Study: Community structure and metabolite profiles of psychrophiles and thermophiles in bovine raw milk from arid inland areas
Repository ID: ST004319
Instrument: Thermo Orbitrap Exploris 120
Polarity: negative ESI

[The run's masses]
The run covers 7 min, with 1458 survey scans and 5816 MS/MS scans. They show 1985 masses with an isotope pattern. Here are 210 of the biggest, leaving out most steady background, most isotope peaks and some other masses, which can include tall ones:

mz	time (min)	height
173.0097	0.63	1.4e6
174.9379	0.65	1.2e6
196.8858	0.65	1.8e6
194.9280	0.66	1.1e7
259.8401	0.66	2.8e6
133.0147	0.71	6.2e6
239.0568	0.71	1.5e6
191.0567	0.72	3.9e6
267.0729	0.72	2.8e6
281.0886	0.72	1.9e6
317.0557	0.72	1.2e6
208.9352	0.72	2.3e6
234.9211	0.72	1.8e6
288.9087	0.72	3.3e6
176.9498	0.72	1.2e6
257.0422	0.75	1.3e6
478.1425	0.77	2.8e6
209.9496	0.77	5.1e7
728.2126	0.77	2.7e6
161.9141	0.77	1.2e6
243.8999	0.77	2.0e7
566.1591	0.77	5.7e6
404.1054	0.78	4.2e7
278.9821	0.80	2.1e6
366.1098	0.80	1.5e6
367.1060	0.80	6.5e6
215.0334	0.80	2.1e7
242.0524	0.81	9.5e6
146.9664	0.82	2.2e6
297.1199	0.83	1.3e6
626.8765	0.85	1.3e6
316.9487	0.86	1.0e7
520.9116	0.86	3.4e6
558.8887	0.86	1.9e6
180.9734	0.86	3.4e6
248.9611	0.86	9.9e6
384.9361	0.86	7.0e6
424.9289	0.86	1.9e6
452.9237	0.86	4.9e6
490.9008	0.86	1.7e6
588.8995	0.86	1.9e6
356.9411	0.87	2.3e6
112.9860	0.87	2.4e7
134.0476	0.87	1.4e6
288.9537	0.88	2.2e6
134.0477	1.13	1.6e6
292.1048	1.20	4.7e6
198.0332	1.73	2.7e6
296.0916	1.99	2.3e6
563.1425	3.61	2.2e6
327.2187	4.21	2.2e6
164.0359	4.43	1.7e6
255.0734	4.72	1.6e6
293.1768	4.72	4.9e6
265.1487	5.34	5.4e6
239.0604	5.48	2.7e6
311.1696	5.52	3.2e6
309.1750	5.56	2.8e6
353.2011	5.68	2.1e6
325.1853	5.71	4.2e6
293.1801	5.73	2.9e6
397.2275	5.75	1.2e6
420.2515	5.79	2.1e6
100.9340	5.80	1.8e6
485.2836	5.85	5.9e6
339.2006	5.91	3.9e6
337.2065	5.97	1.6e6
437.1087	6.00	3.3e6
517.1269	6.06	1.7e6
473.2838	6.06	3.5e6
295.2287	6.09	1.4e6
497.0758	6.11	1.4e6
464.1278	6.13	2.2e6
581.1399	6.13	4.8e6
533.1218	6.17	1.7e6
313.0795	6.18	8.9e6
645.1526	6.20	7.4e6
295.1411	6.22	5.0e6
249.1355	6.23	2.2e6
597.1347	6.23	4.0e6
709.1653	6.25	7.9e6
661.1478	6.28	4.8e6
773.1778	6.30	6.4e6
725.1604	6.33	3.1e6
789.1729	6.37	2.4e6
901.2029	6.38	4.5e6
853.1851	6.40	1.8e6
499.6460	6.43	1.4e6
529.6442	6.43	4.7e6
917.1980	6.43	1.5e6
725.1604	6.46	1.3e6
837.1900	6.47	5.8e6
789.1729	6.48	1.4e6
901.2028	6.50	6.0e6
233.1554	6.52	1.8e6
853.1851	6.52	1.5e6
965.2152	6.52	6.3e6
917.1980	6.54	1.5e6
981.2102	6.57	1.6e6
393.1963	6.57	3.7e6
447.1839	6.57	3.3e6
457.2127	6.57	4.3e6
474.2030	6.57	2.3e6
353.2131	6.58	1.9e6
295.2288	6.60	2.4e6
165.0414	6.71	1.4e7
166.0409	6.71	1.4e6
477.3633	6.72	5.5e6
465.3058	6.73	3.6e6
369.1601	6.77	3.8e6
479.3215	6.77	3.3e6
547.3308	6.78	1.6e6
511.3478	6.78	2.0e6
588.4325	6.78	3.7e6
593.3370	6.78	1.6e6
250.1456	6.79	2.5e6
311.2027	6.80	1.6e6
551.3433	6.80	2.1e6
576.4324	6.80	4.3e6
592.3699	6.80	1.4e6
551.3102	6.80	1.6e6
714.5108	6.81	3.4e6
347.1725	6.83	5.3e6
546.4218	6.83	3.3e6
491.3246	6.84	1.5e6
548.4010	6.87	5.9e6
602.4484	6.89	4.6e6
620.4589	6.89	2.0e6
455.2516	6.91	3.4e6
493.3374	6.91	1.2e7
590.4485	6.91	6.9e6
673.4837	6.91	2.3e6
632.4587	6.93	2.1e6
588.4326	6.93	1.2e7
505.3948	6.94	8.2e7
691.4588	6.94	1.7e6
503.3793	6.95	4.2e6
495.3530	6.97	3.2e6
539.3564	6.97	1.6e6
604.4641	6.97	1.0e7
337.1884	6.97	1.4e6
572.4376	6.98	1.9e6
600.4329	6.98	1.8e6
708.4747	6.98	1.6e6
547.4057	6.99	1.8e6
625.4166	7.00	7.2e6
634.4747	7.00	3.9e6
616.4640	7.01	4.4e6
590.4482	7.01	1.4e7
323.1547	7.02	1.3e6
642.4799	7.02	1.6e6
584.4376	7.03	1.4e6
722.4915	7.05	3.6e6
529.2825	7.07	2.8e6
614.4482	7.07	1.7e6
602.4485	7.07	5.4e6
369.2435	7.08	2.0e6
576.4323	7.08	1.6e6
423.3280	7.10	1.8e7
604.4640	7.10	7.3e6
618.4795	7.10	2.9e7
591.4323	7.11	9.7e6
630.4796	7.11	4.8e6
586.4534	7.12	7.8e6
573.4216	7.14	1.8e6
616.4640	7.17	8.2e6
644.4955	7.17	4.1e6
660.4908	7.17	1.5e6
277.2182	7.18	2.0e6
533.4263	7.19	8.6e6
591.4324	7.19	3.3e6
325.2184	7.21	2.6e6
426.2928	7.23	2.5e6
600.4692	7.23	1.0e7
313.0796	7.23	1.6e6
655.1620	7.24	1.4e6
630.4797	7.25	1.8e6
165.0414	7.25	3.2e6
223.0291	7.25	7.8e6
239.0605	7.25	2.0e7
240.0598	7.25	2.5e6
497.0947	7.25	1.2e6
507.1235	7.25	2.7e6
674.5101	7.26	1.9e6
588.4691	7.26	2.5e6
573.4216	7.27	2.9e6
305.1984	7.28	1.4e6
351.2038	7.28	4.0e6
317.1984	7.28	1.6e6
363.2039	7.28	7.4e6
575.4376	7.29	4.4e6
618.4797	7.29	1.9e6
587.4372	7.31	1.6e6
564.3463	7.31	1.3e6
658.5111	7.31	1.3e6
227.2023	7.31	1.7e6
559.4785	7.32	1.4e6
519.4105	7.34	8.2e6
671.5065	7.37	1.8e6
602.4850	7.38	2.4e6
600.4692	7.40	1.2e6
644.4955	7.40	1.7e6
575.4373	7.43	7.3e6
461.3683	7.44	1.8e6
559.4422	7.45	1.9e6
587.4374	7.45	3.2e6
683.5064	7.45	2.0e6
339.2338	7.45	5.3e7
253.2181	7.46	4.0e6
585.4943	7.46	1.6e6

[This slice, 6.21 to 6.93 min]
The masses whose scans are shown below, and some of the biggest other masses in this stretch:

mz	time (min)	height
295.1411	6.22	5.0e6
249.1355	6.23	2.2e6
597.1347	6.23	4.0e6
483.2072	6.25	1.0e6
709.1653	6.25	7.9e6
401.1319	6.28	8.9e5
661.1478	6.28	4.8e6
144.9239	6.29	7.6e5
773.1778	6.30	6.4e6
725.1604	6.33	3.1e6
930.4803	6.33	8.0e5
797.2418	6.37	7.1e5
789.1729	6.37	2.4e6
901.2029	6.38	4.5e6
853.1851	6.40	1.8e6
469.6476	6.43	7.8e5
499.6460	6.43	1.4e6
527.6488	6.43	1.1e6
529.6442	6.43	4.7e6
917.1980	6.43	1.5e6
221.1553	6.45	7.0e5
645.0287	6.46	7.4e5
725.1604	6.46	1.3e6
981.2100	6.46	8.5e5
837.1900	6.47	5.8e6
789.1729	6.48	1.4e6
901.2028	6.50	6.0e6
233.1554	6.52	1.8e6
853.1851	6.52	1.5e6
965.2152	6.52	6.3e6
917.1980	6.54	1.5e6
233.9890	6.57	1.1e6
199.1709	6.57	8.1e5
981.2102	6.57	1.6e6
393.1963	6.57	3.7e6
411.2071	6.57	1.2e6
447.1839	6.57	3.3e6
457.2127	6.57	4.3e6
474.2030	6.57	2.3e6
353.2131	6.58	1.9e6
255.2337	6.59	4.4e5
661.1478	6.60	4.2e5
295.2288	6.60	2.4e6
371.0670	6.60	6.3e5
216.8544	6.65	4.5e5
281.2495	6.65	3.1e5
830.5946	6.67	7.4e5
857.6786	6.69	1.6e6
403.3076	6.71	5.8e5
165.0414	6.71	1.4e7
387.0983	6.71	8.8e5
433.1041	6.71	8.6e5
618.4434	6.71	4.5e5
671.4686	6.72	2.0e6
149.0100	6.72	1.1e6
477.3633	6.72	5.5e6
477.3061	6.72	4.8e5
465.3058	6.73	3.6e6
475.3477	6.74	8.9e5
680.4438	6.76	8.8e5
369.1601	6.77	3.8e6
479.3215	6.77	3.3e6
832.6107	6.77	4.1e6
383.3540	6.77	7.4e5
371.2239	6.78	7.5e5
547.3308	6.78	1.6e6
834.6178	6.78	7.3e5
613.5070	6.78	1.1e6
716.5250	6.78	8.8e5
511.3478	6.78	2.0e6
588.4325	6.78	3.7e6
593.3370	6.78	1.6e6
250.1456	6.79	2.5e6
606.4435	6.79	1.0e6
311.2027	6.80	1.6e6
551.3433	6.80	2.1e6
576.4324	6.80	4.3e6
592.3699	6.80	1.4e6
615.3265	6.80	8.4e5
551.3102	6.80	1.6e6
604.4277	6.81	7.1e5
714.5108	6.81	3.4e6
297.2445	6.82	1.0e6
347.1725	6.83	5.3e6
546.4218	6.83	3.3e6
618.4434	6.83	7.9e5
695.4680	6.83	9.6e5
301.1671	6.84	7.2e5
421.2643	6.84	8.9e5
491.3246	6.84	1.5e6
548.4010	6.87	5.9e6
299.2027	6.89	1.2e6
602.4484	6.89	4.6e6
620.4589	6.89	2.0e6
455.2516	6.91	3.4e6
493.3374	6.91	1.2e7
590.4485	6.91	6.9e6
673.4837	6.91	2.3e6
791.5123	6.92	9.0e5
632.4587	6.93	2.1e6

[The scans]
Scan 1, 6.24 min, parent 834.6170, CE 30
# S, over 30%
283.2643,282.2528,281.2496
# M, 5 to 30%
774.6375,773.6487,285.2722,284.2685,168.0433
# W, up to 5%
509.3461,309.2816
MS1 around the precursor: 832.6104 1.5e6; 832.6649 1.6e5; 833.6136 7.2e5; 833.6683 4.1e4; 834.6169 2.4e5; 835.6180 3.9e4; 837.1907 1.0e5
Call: Likely the lipid PC 36:1 (C44H86NO8P, [M+HCOO]-). What was isolated is the M+2 isotope of that ion. Estimated probability 0.86.

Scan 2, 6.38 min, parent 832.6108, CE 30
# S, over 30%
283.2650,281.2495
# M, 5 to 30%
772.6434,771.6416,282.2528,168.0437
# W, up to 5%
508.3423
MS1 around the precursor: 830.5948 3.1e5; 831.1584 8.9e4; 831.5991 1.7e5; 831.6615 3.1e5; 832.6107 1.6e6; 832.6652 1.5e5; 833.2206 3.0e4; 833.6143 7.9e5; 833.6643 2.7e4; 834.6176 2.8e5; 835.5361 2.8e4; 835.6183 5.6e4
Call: Lipid PC 36:1 (C44H86NO8P, [M+HCOO]-); chains and positions are not fixed. Estimated probability 0.98.
Peak assignments: m/z 508.3423 C25H51NO7P-; m/z 283.2650 C18H35O2-; m/z 281.2495 C18H33O2-; m/z 168.0437 C4H11NO4P-

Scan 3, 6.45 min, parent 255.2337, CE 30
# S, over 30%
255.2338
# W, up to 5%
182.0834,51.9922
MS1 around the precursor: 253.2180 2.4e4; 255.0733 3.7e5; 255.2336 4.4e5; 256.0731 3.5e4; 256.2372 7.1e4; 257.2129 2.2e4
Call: Ion formula C16H31O2-; adduct and structure open. This scan alone may not settle the call.

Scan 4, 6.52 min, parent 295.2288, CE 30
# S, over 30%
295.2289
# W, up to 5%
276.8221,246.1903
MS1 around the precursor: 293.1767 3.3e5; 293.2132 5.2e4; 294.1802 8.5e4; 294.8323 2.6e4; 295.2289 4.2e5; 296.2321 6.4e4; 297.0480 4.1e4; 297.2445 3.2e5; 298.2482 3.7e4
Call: Ion formula C18H31O3-; adduct and structure open. This scan alone may not settle the call.

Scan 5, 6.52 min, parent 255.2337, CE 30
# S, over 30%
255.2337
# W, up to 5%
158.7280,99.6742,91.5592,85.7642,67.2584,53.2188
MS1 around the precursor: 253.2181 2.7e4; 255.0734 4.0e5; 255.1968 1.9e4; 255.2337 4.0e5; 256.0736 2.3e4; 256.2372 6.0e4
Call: Ion formula C16H31O2-; adduct and structure open. This scan alone may not settle the call. The spectrum may be mixed.

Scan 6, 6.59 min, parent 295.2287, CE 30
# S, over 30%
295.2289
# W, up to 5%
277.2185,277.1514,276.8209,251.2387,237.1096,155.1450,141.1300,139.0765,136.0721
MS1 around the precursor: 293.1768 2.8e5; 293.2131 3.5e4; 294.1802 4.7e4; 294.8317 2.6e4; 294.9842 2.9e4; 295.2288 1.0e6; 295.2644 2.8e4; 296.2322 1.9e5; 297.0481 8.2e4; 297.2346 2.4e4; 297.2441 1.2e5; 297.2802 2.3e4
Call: Ion formula C18H31O3-; adduct and structure open. This scan alone may not settle the call. Estimated probability 0.91.
Peak assignments: m/z 295.2289 C18H31O3- precursor; m/z 277.2185 C18H29O2- (H2O lost); m/z 251.2387 C17H31O- (CO2 lost); m/z 155.1450 C10H19O-; m/z 139.0765 C8H11O2-

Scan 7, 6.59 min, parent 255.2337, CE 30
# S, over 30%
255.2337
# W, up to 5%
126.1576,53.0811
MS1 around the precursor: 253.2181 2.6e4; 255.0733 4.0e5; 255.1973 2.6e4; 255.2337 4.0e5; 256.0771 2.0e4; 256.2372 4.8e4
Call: Ion formula C16H31O2-; adduct and structure open. This scan alone may not settle the call. The spectrum may be mixed.

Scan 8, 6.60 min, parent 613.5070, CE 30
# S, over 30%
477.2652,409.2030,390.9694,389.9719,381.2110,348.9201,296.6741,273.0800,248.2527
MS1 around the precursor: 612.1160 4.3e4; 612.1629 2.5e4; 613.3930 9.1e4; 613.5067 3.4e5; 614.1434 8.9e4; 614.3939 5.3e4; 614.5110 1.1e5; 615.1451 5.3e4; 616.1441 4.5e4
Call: Best ion formula, uncertain: C36H69O7-. This scan alone may not settle the call. Some main peaks are unassigned, so the spectrum may be mixed.

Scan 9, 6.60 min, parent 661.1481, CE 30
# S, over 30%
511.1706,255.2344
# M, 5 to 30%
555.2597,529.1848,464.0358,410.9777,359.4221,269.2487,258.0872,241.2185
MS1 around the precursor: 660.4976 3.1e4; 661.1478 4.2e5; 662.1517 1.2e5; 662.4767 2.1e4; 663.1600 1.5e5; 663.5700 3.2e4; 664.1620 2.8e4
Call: Candidate ion formulas, none certain: C27H35O15P2- 0.80. Under C27H35O15P2-: fragments: 529.1848 C24H34O11P-, 410.9777 C15H8O12P-, 241.2185 C15H29O2-. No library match.

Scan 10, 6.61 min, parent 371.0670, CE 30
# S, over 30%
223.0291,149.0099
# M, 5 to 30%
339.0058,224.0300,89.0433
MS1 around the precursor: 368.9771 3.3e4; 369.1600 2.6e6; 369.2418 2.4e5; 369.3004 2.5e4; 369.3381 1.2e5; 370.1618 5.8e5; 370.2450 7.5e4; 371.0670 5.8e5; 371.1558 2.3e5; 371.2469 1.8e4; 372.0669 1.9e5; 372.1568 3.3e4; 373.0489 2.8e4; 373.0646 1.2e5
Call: Candidate ion formulas, none certain: C13H15N4O7S- 0.16. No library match.

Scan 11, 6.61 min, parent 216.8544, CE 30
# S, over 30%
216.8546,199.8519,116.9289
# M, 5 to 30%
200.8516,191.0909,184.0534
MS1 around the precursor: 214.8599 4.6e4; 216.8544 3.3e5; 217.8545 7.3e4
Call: Likely inorganic or metal-containing ion. Estimated probability 0.80.

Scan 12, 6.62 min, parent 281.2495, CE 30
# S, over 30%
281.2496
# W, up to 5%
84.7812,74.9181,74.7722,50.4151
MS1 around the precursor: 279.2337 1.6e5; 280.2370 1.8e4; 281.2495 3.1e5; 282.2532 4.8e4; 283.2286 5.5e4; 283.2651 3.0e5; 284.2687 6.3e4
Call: Best ion formula, uncertain: C18H33O2-. This scan alone may not settle the call.

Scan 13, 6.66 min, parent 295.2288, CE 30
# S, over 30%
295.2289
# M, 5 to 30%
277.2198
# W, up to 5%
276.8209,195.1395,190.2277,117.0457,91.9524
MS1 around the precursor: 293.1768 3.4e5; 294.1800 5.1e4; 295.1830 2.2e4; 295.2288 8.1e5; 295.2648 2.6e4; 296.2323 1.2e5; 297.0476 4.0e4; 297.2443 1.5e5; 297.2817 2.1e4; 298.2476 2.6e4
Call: Ion formula C18H31O3-; adduct and structure open.

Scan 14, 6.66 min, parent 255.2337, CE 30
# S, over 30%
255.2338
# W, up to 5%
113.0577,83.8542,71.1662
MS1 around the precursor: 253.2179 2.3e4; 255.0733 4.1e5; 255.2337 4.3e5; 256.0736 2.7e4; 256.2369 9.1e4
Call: Best ion formula, uncertain: C16H31O2-. Possibly formed in the source. The spectrum may be mixed.

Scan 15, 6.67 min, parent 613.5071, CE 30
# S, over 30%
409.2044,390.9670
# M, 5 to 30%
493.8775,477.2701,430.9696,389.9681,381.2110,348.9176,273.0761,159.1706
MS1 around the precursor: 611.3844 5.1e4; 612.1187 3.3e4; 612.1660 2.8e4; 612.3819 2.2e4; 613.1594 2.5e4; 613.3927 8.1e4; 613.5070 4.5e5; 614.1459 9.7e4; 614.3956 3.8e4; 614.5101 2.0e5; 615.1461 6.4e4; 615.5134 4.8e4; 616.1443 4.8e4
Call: Best ion formula, uncertain: C36H69O7-. This scan alone may not settle the call.

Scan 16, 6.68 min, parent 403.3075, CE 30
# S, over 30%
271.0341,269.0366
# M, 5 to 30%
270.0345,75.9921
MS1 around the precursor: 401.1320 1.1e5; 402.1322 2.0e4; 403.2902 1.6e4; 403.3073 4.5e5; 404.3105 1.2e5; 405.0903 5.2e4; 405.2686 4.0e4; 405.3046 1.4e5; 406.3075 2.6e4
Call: Best ion formula, uncertain: C22H43O6-. Some main peaks are unassigned, so the spectrum may be mixed.

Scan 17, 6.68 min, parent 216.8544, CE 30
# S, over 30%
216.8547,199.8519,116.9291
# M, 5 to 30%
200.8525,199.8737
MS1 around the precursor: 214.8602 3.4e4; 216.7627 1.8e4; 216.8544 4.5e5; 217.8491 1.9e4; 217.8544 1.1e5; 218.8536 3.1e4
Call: Likely inorganic or metal-containing ion. Estimated probability 0.80.

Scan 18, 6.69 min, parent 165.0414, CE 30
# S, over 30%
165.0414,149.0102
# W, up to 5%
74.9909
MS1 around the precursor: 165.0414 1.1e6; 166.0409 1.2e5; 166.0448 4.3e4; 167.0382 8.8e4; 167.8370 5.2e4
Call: Candidate ion formulas, none certain: C6H13OS2- 0.61. Top candidate: [M-H]- of C6H14OS2. Under C6H13OS2-: fragment formulas: 149.0102 C5H9OS2-, 74.9909 C2H3OS-. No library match.

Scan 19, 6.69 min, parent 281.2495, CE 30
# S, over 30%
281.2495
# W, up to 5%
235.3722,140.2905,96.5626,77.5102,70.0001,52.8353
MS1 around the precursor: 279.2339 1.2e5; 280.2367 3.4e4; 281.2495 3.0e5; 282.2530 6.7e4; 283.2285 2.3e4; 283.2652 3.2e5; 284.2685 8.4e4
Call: Best ion formula, uncertain: C18H33O2-. This scan alone may not settle the call.

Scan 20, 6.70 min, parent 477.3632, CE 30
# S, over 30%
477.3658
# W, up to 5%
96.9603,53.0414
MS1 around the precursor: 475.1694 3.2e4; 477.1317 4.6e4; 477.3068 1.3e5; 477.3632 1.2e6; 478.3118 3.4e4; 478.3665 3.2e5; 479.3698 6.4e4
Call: Best ion formula, uncertain: C26H53O5S-.

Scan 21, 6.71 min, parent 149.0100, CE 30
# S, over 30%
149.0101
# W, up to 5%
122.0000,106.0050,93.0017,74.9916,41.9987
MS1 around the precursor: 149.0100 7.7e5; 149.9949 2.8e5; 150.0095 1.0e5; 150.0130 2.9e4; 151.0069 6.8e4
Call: Precursor loses HCN to 122.0000, HNCO to 106.0050. No confident formula. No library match.

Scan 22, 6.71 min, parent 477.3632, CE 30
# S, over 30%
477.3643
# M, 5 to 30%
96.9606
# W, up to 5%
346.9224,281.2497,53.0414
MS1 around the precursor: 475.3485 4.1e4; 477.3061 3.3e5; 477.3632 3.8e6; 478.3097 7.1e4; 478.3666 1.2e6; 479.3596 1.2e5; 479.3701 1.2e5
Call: Best ion formula, uncertain: C26H53O5S-. Estimated probability 0.56.
Chance of each structure for C26H54O5S [M-H]-: CCCCCCCCCCCCCCCCCCCCCCCCOCCOS(=O)(=O)O (in silico), p=0.06; O=S(=O)(O)OCCCCCCCCCCCCCCCCCCCCCCCCCCO (in silico), p=0.05; none of these, p=0.89
Peak assignments: m/z 477.3643 C26H53O5S- precursor; m/z 281.2497 C18H33O2-; m/z 96.9606 HO4S-

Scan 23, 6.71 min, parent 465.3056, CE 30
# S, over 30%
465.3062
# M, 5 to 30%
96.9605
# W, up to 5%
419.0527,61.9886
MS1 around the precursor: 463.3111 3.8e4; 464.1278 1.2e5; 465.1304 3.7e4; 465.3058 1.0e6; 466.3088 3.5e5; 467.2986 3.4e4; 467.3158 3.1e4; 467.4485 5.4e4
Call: Tentatively cholesterol sulfate, CC(C)CCCC(C)C1CCC2C3CC=C4CC(OS(=O)(=O)O)CCC4(C)C3CCC12C or a related isomer (C27H46O4S, [M-H]-). Estimated probability 0.52. Likely class: Steroids and steroid derivatives.
Chance of each structure for C27H46O4S [M-H]-: cholesterol sulfate, CC(C)CCCC(C)C1CCC2C3CC=C4CC(OS(=O)(=O)O)CCC4(C)C3CCC12C, p=0.40; CC(C)CCCC(C)C1CCC2C3CC=C4C(OS(=O)(=O)O)CCCC4(C)C3CCC12C, p=0.11; CC(CCC(C)(C)C)C1CCC2C3CC=C4CC(OS(=O)(=O)O)CCC4(C)C3CCC12C, p=0.07; CC(C)CCCC(C)C1CC2C3CC=C4CC(OS(=O)(=O)O)CCC4(C)C3CCC2(C)C1, p=0.06; CC(C)CCCC(C)C1CCC2C3CC=C4CCCC(OS(=O)(=O)O)C4(C)C3CCC12C, p=0.05; none of these, p=0.31
Peak assignments: m/z 465.3062 C27H45O4S- precursor; m/z 96.9605 HO4S-

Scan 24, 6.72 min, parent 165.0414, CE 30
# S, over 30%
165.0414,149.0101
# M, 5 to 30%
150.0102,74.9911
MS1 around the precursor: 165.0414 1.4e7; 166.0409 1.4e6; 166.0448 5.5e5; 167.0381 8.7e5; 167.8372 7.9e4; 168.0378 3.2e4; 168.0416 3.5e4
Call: Candidate ion formulas, none certain: C6H13OS2- 0.27. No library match.

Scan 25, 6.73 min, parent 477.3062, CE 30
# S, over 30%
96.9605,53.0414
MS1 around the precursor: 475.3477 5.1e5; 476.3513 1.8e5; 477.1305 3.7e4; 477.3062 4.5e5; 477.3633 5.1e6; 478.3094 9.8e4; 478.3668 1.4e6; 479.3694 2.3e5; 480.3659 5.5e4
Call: Best ion formula, uncertain: C28H45O4S-. This scan alone may not settle the call. The spectrum may be mixed.

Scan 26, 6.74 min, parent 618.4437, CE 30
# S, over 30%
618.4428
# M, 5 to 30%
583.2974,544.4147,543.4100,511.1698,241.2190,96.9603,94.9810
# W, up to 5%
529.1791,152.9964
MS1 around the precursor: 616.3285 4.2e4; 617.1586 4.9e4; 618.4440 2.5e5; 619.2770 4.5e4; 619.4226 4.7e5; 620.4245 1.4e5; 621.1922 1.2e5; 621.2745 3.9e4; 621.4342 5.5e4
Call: Precursor loses C2H5NO2 to 543.4100. No confident formula. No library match.

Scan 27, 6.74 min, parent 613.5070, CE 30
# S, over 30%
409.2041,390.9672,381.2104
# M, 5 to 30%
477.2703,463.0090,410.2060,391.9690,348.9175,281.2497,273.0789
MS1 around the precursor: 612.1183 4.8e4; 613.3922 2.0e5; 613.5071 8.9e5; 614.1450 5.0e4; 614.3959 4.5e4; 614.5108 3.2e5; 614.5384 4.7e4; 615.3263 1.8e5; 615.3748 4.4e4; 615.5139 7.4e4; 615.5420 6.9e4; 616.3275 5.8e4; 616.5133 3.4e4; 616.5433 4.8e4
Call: Best ion formula, uncertain: C36H69O7-. This scan alone may not settle the call.

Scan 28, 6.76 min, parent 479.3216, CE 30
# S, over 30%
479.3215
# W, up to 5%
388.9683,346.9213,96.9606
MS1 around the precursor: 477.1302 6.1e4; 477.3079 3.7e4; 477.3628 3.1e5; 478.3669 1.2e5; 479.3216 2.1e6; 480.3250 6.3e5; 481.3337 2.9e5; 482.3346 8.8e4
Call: Likely formula C28H48O4S ([M-H]-, ion C28H47O4S-). Estimated probability 0.84. Likely class: Steroids and steroid derivatives.
Peak assignments: m/z 479.3215 C28H47O4S- precursor; m/z 96.9606 HO4S-

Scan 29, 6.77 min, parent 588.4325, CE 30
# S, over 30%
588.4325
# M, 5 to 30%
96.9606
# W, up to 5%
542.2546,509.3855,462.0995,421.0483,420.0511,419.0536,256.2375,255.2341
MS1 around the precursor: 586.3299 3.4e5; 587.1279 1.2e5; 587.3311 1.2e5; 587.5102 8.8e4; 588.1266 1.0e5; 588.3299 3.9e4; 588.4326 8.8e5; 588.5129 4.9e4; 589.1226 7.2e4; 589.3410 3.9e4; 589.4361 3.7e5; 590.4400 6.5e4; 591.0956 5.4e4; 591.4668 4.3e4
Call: Best ion formula, uncertain: C32H62NO6S-. This scan alone may not settle the call. Estimated probability 0.71.
Peak assignments: m/z 588.4325 C32H62NO6S- precursor; m/z 509.3855 C30H53O6-; m/z 255.2341 C16H31O2-; m/z 96.9606 HO4S-

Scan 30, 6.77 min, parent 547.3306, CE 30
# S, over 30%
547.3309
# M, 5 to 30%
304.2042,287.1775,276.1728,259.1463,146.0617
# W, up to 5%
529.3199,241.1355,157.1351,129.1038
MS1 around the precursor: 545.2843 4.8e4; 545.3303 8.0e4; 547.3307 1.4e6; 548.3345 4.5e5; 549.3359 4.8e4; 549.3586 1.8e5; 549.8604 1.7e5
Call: Ion formula C32H43N4O4-; adduct and structure open. Estimated probability 0.96.
Peak assignments: m/z 547.3309 C32H43N4O4- precursor; m/z 529.3199 C32H41N4O3- (H2O lost); m/z 304.2042 C17H26N3O2-; m/z 287.1775 C17H23N2O2-; m/z 276.1728 C15H22N3O2-; m/z 259.1463 C15H19N2O2-; m/z 241.1355 C15H17N2O-; m/z 157.1351 C8H17N2O-; m/z 146.0617 C9H8NO-; m/z 129.1038 C6H13N2O-

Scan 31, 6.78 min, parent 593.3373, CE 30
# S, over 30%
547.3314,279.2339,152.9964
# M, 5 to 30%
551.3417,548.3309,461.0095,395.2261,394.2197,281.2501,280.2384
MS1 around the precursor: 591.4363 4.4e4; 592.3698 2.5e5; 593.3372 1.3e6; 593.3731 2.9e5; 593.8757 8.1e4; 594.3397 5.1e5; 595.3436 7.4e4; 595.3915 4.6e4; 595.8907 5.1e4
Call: Ion formula C33H45N4O6-; adduct and structure open. Estimated probability 0.94. Likely class: Carboxylic acids and derivatives. This ion alone may not settle the call.
Peak assignments: m/z 547.3314 C32H43N4O4- (CH2O2 lost); m/z 395.2261 C28H29NO-•; m/z 281.2501 C18H33O2-; m/z 279.2339 C18H31O2-

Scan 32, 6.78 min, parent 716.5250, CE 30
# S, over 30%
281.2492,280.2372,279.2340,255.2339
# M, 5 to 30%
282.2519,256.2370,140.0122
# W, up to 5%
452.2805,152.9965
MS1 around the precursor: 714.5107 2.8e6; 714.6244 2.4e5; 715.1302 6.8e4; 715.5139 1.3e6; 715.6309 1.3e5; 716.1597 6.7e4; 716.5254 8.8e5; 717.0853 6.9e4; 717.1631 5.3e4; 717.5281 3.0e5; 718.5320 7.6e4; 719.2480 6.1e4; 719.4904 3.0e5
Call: phosphatidylethanolamine; PE 16:0_18:1; C39H76NO8P; [M-H]-.
Peak assignments: m/z 452.2805 C21H43NO7P-; m/z 281.2492 C18H33O2-; m/z 279.2340 C18H31O2-; m/z 255.2339 C16H31O2-; m/z 152.9965 C3H6O5P-; m/z 140.0122 C2H7NO4P-

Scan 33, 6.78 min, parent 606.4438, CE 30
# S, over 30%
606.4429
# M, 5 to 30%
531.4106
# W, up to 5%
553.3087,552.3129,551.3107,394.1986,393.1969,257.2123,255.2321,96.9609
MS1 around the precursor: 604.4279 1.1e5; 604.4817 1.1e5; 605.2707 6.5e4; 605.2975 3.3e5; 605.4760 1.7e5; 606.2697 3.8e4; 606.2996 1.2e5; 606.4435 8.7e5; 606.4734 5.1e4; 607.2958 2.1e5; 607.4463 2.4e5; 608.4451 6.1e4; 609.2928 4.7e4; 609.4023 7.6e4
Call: Best ion formula, uncertain: C32H64NO7S-. This ion alone may not settle the call. Estimated probability 0.81.
Peak assignments: m/z 606.4429 C32H64NO7S- precursor; m/z 531.4106 C30H59O5S- (C2H5NO2 lost); m/z 393.1969 C18H33O7S-; m/z 257.2123 C15H29O3-; m/z 96.9609 HO4S-

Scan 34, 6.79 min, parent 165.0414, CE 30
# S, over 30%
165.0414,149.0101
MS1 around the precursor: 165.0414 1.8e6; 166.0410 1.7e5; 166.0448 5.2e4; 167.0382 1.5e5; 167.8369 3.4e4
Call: Candidate ion formulas, none certain: C6H13OS2- 0.58. Top candidate: [M-H]- of C6H14OS2. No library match.

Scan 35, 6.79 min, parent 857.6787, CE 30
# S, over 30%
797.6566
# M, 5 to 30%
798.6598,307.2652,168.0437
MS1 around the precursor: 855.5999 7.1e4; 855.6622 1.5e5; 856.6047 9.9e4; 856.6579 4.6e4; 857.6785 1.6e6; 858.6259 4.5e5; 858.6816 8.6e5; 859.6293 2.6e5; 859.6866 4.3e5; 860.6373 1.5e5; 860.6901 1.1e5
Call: Fragments are those of a sphingomyelin. Mass fits SM 42:2;O2, C47H93N2O6P, as [M+HCOO]-.
Peak assignments: m/z 797.6566 C46H90N2O6P- (C2H4O2 lost); m/z 307.2652 C20H35O2-; m/z 168.0437 C4H11NO4P-

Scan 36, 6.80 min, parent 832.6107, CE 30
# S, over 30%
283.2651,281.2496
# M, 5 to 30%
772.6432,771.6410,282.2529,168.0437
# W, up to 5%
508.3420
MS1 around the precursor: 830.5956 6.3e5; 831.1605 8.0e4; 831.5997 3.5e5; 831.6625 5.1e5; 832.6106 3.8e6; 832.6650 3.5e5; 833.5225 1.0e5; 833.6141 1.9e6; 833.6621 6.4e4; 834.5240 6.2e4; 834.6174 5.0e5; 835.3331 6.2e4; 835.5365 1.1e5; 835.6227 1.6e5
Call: Lipid PC 36:1 (C44H86NO8P, [M+HCOO]-); chains and positions are not fixed. Estimated probability 0.98.
Peak assignments: m/z 508.3420 C25H51NO7P-; m/z 283.2651 C18H35O2-; m/z 281.2496 C18H33O2-; m/z 168.0437 C4H11NO4P-

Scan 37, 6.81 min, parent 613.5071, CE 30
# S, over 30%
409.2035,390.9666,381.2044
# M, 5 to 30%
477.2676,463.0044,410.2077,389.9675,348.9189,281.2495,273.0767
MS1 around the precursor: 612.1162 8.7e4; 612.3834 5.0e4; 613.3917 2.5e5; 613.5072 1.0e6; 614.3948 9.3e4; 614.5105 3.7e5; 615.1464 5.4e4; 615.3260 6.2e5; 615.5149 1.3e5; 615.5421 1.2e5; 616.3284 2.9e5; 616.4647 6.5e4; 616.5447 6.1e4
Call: Best ion formula, uncertain: C36H69O7-. This scan alone may not settle the call.

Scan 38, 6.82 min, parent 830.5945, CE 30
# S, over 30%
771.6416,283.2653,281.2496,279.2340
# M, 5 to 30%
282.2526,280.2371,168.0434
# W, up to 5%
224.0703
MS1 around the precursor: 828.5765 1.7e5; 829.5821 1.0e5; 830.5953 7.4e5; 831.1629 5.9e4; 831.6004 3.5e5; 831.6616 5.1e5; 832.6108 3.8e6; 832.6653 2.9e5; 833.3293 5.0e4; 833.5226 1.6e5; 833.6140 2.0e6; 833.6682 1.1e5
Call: Likely formula C44H84NO8P ([M+HCOO]-, ion C45H85NO10P-). Estimated probability 0.98. Likely class: Glycerophospholipids.
Peak assignments: m/z 283.2653 C18H35O2-; m/z 281.2496 C18H33O2-; m/z 279.2340 C18H31O2-; m/z 224.0703 C7H15NO5P-; m/z 168.0434 C4H11NO4P-

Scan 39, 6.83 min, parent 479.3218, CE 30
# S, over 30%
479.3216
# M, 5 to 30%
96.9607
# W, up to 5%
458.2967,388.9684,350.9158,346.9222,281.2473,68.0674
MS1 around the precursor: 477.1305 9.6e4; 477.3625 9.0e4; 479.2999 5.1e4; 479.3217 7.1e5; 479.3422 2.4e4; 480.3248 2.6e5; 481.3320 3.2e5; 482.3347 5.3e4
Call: Likely formula C28H48O4S ([M-H]-, ion C28H47O4S-).

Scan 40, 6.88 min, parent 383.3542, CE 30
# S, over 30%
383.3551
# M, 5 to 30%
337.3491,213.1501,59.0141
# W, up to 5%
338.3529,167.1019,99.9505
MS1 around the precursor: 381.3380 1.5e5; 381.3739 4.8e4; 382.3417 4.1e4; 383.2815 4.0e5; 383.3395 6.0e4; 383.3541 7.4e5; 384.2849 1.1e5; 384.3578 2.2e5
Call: Ion formula C24H47O3-; adduct and structure open. Estimated probability 1.00.
Peak assignments: m/z 383.3551 C24H47O3- precursor; m/z 337.3491 C23H45O- (CH2O2 lost); m/z 213.1501 C12H21O3-; m/z 59.0141 C2H3O2-

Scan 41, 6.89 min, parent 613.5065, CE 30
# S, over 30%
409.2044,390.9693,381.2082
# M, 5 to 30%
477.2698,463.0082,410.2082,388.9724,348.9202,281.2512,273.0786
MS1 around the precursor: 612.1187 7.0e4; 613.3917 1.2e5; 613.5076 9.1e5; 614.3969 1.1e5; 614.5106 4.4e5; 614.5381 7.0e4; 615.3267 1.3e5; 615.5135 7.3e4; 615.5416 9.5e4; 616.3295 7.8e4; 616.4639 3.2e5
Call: Best ion formula, uncertain: C36H69O7-. This scan alone may not settle the call.

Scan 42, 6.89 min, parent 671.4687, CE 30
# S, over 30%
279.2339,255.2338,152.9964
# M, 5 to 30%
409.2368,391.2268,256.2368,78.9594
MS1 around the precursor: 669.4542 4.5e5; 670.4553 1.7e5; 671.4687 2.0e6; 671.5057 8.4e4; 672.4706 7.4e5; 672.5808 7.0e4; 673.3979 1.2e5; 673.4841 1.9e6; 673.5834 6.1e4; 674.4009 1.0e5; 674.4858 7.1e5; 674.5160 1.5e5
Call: PA 16:0_18:2, C37H69O8P, [M-H]-; phosphatidic acid by its class-specific fragments.
Peak assignments: m/z 409.2368 C19H38O7P-; m/z 391.2268 C19H36O6P-; m/z 279.2339 C18H31O2-; m/z 255.2338 C16H31O2-; m/z 152.9964 C3H6O5P-; m/z 78.9594 O3P-

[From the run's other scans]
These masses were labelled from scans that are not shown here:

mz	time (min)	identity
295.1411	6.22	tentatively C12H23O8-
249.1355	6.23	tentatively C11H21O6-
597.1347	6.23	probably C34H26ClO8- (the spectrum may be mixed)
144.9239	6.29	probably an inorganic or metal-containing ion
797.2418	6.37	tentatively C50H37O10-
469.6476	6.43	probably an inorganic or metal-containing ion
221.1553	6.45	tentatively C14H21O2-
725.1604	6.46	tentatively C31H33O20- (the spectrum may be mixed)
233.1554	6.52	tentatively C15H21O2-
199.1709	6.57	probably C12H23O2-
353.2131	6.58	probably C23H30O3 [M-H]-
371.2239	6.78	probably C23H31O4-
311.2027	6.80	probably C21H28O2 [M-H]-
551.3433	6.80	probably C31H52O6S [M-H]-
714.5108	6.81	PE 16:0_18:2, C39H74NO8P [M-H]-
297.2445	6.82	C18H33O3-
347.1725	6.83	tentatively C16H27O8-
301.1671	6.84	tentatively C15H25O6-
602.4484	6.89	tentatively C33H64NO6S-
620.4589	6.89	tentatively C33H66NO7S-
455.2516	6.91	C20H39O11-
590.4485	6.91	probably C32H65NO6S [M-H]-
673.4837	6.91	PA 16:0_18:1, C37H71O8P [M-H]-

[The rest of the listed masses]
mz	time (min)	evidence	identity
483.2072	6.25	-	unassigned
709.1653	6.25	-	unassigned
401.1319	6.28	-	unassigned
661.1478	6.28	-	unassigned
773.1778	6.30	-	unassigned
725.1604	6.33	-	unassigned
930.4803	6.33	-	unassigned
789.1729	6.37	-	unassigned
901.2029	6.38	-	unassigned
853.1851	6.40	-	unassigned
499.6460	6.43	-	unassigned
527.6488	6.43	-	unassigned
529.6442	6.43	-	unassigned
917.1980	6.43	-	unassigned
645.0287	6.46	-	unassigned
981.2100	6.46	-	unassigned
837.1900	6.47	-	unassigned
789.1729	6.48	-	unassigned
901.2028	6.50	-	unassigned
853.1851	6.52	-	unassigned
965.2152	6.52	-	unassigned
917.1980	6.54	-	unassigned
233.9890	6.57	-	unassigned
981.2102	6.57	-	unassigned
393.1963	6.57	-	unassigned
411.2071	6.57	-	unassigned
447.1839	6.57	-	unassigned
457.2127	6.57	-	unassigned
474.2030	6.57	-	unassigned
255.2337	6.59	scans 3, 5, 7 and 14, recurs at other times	probably C16H31O2- (perhaps background, or a peak's tail)
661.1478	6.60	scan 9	unassigned
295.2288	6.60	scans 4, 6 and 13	probably C18H31O3-
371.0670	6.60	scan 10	unassigned
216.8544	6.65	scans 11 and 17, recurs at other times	probably an inorganic or metal-containing ion (perhaps background, or a peak's tail)
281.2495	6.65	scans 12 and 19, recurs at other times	tentatively C18H33O2- (perhaps background, or a peak's tail)
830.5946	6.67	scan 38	probably C44H84NO8P [M+HCOO]-
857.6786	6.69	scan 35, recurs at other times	SM 42:2;O2, C47H93N2O6P [M+HCOO]- (perhaps background, or a peak's tail)
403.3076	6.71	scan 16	tentatively C22H43O6- (the spectrum may be mixed)
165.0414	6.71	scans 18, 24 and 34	unassigned
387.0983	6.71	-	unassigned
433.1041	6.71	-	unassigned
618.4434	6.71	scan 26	unassigned
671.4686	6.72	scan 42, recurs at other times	PA 16:0_18:2, C37H69O8P [M-H]- (perhaps background, or a peak's tail)
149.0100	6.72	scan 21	unassigned
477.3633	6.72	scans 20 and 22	tentatively C26H53O5S-
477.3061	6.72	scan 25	tentatively C28H45O4S- (the spectrum may be mixed)
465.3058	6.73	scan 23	tentatively cholesterol sulfate or an isomer, C27H46O4S [M-H]-
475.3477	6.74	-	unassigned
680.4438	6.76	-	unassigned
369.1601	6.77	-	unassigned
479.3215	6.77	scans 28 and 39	probably C28H48O4S [M-H]-
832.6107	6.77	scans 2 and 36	PC 36:1, C44H86NO8P [M+HCOO]-
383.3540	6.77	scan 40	C24H47O3-
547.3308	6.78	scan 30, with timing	C32H43N4O4-, probably an in-source fragment of the molecule that gives 593.3370 (C33H45N4O6-)
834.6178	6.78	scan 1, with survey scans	probably an isotope peak of 832.6107
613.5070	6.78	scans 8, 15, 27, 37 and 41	tentatively C36H69O7- (the spectrum may be mixed)
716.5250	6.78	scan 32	PE 16:0_18:1, C39H76NO8P [M-H]-
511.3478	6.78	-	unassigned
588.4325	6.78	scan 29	tentatively C32H62NO6S-
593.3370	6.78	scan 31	probably C33H45N4O6-
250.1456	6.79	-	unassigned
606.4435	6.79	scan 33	tentatively C32H64NO7S-
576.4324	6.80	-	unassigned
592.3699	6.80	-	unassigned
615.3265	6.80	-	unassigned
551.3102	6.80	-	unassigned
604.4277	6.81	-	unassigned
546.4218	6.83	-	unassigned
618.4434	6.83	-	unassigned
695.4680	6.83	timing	probably [M+Na-2H]- of the molecule that gives 673.4837 (PA 16:0_18:1)
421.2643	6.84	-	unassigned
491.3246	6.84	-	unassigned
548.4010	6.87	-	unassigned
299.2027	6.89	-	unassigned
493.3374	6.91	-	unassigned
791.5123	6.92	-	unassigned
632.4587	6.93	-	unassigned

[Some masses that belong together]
- At 6.91 min, 2 masses probably come from one molecule, PA 16:0_18:1 (C37H71O8P): 673.4837 [M-H]- and 695.4680 [M+Na-2H]-.